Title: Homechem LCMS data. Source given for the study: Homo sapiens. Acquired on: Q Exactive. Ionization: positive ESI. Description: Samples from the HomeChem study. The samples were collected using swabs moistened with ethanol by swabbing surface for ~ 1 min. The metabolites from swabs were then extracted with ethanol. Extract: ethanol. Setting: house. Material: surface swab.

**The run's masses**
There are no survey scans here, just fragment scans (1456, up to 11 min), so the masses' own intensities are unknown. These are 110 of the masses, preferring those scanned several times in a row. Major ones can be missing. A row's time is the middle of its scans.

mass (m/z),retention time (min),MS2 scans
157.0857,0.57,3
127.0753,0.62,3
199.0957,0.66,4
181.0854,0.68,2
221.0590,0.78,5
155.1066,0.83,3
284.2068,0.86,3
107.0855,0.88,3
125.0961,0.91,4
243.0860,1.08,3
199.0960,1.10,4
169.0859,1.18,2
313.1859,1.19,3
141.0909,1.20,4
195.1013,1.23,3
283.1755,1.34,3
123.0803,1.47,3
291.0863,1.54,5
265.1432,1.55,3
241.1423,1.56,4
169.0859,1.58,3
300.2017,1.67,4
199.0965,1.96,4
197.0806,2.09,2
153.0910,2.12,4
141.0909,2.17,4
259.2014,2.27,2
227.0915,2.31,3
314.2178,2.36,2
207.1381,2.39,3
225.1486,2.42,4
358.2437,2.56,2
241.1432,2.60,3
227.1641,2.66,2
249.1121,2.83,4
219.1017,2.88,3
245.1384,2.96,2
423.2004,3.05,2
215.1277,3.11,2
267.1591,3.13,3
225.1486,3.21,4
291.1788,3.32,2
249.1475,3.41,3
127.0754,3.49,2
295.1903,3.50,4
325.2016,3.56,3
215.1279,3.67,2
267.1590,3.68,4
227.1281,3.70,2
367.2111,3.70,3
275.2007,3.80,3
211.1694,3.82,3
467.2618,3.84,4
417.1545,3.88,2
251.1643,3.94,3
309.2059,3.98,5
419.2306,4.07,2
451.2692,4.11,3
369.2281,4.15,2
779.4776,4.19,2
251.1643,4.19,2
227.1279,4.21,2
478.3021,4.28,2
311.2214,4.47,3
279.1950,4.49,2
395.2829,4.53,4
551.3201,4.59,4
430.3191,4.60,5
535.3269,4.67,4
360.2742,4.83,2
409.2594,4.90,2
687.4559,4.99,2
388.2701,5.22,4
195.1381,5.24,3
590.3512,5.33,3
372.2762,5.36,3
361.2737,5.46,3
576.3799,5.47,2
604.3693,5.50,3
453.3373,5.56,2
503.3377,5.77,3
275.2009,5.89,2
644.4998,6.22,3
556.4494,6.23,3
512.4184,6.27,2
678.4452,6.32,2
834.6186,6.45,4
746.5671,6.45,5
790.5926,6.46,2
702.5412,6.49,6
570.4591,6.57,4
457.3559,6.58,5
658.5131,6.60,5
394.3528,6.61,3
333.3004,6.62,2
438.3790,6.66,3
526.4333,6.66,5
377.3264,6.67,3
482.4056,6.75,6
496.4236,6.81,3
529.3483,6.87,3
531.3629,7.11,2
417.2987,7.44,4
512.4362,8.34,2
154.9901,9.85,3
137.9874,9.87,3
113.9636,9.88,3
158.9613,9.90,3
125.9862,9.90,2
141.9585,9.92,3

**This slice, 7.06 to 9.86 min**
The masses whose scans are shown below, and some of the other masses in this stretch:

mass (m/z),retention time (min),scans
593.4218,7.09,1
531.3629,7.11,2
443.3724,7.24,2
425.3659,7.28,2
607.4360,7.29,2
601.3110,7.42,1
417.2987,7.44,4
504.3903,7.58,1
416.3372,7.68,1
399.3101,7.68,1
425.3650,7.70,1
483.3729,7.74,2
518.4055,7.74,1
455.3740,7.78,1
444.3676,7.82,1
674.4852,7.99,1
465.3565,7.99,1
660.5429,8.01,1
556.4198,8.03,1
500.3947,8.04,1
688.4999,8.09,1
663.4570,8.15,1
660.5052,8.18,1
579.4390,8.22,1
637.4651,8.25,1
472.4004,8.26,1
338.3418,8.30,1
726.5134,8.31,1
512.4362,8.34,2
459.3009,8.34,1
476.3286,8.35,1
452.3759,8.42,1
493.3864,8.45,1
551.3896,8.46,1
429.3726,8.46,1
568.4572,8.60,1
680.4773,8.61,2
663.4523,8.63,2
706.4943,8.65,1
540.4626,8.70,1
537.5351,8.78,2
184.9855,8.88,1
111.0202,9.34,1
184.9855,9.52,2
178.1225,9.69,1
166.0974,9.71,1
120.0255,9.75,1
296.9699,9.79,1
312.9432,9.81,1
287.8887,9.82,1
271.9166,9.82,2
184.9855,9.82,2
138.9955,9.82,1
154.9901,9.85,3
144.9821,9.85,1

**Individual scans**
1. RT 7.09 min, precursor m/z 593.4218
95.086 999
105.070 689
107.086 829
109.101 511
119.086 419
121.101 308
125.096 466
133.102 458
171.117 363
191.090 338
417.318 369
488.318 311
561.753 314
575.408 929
Fragments with one fitting formula: 171.117 C13H15+, 133.102 C10H13+, 119.086 C9H11+, 109.101 C8H13+, 107.086 C8H11+, 105.070 C8H9+, 95.086 C7H11+. No confident formula. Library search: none.

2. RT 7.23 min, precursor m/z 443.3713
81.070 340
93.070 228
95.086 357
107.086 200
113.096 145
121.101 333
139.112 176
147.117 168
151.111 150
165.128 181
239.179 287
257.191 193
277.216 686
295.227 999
Fragments with one fitting formula: 165.128 C11H17O+, 147.117 C11H15+, 139.112 C9H15O+, 113.096 C7H13O+, 107.086 C8H11+, 95.086 C7H11+, 93.070 C7H9+, 81.070 C6H9+. Ranked ion formulas (unconfirmed): C26H51O5+ 0.10. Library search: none.

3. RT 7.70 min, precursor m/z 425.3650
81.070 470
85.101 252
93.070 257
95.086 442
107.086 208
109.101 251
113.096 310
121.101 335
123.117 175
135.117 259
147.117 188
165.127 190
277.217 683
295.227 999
Fragments with one fitting formula: 165.127 C11H17O+, 147.117 C11H15+, 135.117 C10H15+, 123.117 C9H15+, 113.096 C7H13O+, 109.101 C8H13+, 107.086 C8H11+, 95.086 C7H11+, 93.070 C7H9+, 85.101 C6H13+, 81.070 C6H9+. No confident formula. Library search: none.

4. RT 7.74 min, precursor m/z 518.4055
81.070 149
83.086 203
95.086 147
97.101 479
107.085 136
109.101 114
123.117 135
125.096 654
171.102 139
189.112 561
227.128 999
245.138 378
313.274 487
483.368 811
Tentative composition C28H56NO7+.
Peaks: 483.368 C28H51O6+ (H2O + NH3 lost); 313.274 C19H37O3+; 245.138 C12H21O5+; 227.128 C12H19O4+; 189.112 C9H17O4+; 171.102 C9H15O3+; 123.117 C9H15+; 109.101 C8H13+; 107.085 C8H11+; 97.101 C7H13+; 95.086 C7H11+; 83.086 C6H11+; 81.070 C6H9+

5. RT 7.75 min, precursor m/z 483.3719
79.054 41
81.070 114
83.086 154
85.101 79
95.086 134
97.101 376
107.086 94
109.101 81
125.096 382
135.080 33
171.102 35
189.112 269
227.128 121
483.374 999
Fragments with one fitting formula: 171.102 C9H15O3+, 135.080 C9H11O+, 109.101 C8H13+, 107.086 C8H11+, 97.101 C7H13+, 95.086 C7H11+, 85.101 C6H13+, 83.086 C6H11+, 81.070 C6H9+, 79.054 C6H7+. No confident formula. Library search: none.

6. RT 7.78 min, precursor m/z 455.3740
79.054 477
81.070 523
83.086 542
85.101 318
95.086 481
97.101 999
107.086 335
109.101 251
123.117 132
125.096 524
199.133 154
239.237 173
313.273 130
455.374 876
Tentative composition C27H51O5+. This ion alone may not settle the call. Confidence 0.80.
Peaks: 455.374 C27H51O5+ precursor; 313.273 C19H37O3+; 239.237 C16H31O+; 199.133 C11H19O3+; 123.117 C9H15+; 109.101 C8H13+; 107.086 C8H11+; 97.101 C7H13+; 95.086 C7H11+; 85.101 C6H13+; 83.086 C6H11+; 81.070 C6H9+; 79.054 C6H7+

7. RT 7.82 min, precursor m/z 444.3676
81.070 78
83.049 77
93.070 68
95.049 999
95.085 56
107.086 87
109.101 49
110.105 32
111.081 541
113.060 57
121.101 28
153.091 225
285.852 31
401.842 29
Tentative composition C23H51NNaO5+. This ion alone may not settle the call. Confidence 0.59.
Peaks: 153.091 C9H13O2+; 113.060 C6H9O2+; 111.081 C7H11O+; 109.101 C8H13+; 107.086 C8H11+; 95.085 C7H11+; 95.049 C6H7O+; 93.070 C7H9+; 83.049 C5H7O+; 81.070 C6H9+

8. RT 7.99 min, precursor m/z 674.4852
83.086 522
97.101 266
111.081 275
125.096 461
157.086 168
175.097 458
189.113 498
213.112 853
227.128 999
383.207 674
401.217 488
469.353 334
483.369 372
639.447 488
Tentative composition C36H68NO10+.
Peaks: 639.447 C36H63O9+ (H2O + NH3 lost); 483.369 C28H51O6+; 469.353 C27H49O6+; 401.217 C20H33O8+; 227.128 C12H19O4+; 213.112 C11H17O4+; 189.113 C9H17O4+; 175.097 C8H15O4+; 157.086 C8H13O3+; 111.081 C7H11O+; 97.101 C7H13+; 83.086 C6H11+

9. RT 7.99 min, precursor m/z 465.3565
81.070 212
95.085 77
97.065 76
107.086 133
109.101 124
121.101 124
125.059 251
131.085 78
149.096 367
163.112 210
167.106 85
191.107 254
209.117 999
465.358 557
Ion C28H49O5+, likely [M+H]+ of C28H48O5; structure open. A better scan would help confirm this. Confidence 0.71.
Peaks: 465.358 C28H49O5+ precursor; 209.117 C12H17O3+; 191.107 C12H15O2+; 167.106 C10H15O2+; 163.112 C11H15O+; 149.096 C10H13O+; 131.085 C10H11+; 125.059 C7H9O2+; 109.101 C8H13+; 107.086 C8H11+; 97.065 C6H9O+; 95.085 C7H11+; 81.070 C6H9+

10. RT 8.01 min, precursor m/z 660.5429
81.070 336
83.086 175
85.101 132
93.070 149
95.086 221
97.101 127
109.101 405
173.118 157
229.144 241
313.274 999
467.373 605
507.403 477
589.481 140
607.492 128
Tentative composition C37H74NO8+. This ion alone may not settle the call. Confidence 0.65.
Peaks: 607.492 C37H67O6+ (2 H2O + NH3 lost); 589.481 C37H65O5+; 313.274 C19H37O3+; 229.144 C12H21O4+; 173.118 C9H17O3+; 109.101 C8H13+; 97.101 C7H13+; 95.086 C7H11+; 93.070 C7H9+; 85.101 C6H13+; 83.086 C6H11+; 81.070 C6H9+

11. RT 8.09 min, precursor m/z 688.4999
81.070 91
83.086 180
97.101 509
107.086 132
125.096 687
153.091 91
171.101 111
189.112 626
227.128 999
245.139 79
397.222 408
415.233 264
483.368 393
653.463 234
Tentative composition C37H70NO10+.
Peaks: 653.463 C37H65O9+ (H2O + NH3 lost); 483.368 C28H51O6+; 415.233 C21H35O8+; 245.139 C12H21O5+; 227.128 C12H19O4+; 189.112 C9H17O4+; 171.101 C9H15O3+; 153.091 C9H13O2+; 107.086 C8H11+; 97.101 C7H13+; 83.086 C6H11+; 81.070 C6H9+

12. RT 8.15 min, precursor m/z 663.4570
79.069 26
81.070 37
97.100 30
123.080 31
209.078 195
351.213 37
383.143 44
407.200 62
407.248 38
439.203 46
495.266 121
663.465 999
Fragments with one fitting formula: 123.080 C8H11O+, 97.100 C7H13+, 81.070 C6H9+. No confident formula. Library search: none.

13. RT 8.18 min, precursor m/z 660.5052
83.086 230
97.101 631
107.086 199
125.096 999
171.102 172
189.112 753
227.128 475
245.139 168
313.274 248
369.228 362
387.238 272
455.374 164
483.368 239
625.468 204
Tentative composition C36H70NO9+.
Peaks: 625.468 C36H65O8+ (H2O + NH3 lost); 483.368 C28H51O6+; 455.374 C27H51O5+; 387.238 C20H35O7+; 313.274 C19H37O3+; 245.139 C12H21O5+; 227.128 C12H19O4+; 189.112 C9H17O4+; 171.102 C9H15O3+; 107.086 C8H11+; 97.101 C7H13+; 83.086 C6H11+

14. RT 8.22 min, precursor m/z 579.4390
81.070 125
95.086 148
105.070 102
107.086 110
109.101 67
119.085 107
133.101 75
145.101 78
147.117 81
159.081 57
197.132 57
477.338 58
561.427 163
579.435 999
Mass differences fit H2O to 561.427. Fragments with one fitting formula: 147.117 C11H15+, 145.101 C11H13+, 133.101 C10H13+, 119.085 C9H11+, 109.101 C8H13+, 107.086 C8H11+, 105.070 C8H9+, 95.086 C7H11+, 81.070 C6H9+. Ranked ion formulas (unconfirmed): C33H59N2O6+ 0.38; C36H60NaO4+ 0.21. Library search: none.

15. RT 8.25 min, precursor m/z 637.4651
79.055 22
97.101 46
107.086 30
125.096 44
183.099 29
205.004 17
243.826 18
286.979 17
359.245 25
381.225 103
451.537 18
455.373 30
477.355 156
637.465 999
Tentative composition C35H66NaO8+.
Peaks: 637.465 C35H66NaO8+ precursor; 477.355 C27H50NaO5+; 455.373 C27H51O5+; 381.225 C19H34NaO6+; 183.099 C8H16NaO3+; 107.086 C8H11+; 97.101 C7H13+; 79.055 C6H7+

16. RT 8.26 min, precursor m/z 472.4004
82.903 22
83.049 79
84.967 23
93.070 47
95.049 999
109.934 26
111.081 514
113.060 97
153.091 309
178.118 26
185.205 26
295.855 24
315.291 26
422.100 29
Ranked ion formulas (unconfirmed): C27H54NO5+ 0.85. If C27H54NO5+: fragment formulas: 153.091 C9H13O2+, 113.060 C6H9O2+, 111.081 C7H11O+, 95.049 C6H7O+, 93.070 C7H9+, 83.049 C5H7O+. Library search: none.

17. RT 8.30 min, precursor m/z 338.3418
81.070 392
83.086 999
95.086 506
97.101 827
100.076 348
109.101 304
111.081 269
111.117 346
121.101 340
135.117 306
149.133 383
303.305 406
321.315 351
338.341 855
Ion C22H44NO+, likely [M+H]+ of C22H43NO; structure open. Confidence 0.97.
Peaks: 338.341 C22H44NO+ precursor; 321.315 C22H41O+ (NH3 lost); 303.305 C22H39+ (H2O + NH3 lost); 149.133 C11H17+; 135.117 C10H15+; 111.117 C8H15+; 111.081 C7H11O+; 109.101 C8H13+; 100.076 C5H10NO+; 97.101 C7H13+; 95.086 C7H11+; 83.086 C6H11+; 81.070 C6H9+

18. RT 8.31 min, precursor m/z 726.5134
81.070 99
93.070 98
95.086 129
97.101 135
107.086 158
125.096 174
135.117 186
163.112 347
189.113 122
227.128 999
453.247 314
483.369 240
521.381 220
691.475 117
Ion C40H72NO10+, likely [M+NH4]+ of C40H68O10; structure open. Confidence 0.79.
Peaks: 691.475 C40H67O9+ (H2O + NH3 lost); 483.369 C28H51O6+; 453.247 C24H37O8+; 227.128 C12H19O4+; 189.113 C9H17O4+; 163.112 C11H15O+; 135.117 C10H15+; 107.086 C8H11+; 97.101 C7H13+; 95.086 C7H11+; 93.070 C7H9+; 81.070 C6H9+

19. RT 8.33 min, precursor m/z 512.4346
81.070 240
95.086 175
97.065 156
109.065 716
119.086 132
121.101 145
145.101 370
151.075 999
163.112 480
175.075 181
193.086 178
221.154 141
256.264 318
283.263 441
Fragments with one fitting formula: 145.101 C11H13+, 119.086 C9H11+, 109.065 C7H9O+, 97.065 C6H9O+, 95.086 C7H11+, 81.070 C6H9+. No confident formula. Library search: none.

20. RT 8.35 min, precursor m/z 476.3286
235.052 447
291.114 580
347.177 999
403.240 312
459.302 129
[M+NH4]+ of C28H43O3P; best candidate, uncertain: bis(2,4-ditert-butylphenyl) hydrogen phosphite, CC(C)(C)c1ccc(OP(O)Oc2ccc(C(C)(C)C)cc2C(C)(C)C)c(C(C)(C)C)c1. Confidence 0.57.
Chance of each structure for C28H43O3P [M+NH4]+: bis(2,4-ditert-butylphenyl) hydrogen phosphite, CC(C)(C)c1ccc(OP(O)Oc2ccc(C(C)(C)C)cc2C(C)(C)C)c(C(C)(C)C)c1, p=0.57; none of these, p=0.43
Peaks: 459.302 C28H44O3P+ (NH3 lost); 403.240 C24H36O3P+ (C4H11N lost); 347.177 C20H28O3P+; 291.114 C16H20O3P+; 235.052 C12H12O3P+

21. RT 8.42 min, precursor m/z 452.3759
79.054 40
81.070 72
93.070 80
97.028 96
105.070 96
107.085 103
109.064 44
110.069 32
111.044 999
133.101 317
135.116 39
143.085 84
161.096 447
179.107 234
Tentative composition C27H50NO4+. Confidence 0.59.
Peaks: 179.107 C11H15O2+; 161.096 C11H13O+; 143.085 C11H11+; 133.101 C10H13+; 111.044 C6H7O2+; 109.064 C7H9O+; 107.085 C8H11+; 105.070 C8H9+; 97.028 C5H5O2+; 93.070 C7H9+; 81.070 C6H9+

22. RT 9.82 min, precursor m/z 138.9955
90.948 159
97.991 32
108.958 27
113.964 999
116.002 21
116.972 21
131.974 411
Reads as inorganic or metal-containing ion. Confidence 0.80.

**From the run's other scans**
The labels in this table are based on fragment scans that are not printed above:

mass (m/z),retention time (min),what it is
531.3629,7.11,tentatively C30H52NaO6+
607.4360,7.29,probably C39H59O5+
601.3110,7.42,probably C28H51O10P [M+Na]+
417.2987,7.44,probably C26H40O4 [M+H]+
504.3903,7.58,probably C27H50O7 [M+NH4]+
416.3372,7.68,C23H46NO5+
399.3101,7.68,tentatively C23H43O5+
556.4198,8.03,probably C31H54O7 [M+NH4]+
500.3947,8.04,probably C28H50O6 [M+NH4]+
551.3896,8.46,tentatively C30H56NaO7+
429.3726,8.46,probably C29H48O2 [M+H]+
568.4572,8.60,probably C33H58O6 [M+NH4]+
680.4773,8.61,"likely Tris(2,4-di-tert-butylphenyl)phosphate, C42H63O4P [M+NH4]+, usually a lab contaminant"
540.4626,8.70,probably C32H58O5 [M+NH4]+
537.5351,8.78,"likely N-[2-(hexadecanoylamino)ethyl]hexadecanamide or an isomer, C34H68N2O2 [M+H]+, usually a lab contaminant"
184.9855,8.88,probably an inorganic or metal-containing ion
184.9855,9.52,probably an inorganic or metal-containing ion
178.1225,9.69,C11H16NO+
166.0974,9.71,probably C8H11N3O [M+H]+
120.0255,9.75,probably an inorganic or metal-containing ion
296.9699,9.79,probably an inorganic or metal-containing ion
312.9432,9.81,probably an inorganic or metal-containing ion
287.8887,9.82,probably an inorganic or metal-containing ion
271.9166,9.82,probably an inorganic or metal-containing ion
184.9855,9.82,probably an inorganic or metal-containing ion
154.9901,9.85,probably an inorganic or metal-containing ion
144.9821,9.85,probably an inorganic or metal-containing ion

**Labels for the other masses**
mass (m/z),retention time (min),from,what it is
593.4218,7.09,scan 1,unassigned
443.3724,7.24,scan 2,unassigned
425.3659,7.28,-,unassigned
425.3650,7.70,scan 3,unassigned
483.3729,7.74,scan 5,unassigned
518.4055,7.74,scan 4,tentatively C28H56NO7+
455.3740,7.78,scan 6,tentatively C27H51O5+
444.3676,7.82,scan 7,tentatively C23H51NNaO5+
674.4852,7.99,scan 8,tentatively C36H68NO10+
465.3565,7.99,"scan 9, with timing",probably [M+H-H2O]+ of the molecule that gives 500.3947 (C28H50O6)
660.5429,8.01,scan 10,tentatively C37H74NO8+
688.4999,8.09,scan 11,tentatively C37H70NO10+
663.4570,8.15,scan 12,unassigned
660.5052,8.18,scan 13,tentatively C36H70NO9+
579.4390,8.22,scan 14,unassigned
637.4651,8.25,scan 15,tentatively C35H66NaO8+
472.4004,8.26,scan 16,unassigned
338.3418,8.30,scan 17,probably C22H43NO [M+H]+
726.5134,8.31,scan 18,probably C40H68O10 [M+NH4]+
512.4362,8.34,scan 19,unassigned
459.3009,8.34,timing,"probably [M+H]+ of the molecule that gives 476.3286 (C28H43O3P), usually a lab contaminant"
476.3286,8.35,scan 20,"tentatively bis(2,4-ditert-butylphenyl) hydrogen phosphite, C28H43O3P [M+NH4]+, usually a lab contaminant"
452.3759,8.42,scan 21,tentatively C27H50NO4+
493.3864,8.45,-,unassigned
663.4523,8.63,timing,"probably [M+H]+ of the molecule that gives 680.4773 (likely Tris(2,4-di-tert-butylphenyl)phosphate), usually a lab contaminant"
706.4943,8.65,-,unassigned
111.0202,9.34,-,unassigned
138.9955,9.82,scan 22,probably an inorganic or metal-containing ion

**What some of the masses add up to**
- At 8.04 min, 2 masses probably come from one molecule, C28H50O6: 500.3947 [M+NH4]+ and 465.3565 [M+H-H2O]+.
- At 8.35 min, 2 masses probably come from one molecule, tentatively bis(2,4-ditert-butylphenyl) hydrogen phosphite (C28H43O3P), usually a lab contaminant: 476.3286 [M+NH4]+ and 459.3009 [M+H]+.
- At 8.61 min, 2 masses probably come from one molecule, likely Tris(2,4-di-tert-butylphenyl)phosphate (C42H63O4P), usually a lab contaminant: 680.4773 [M+NH4]+ and 663.4523 [M+H]+.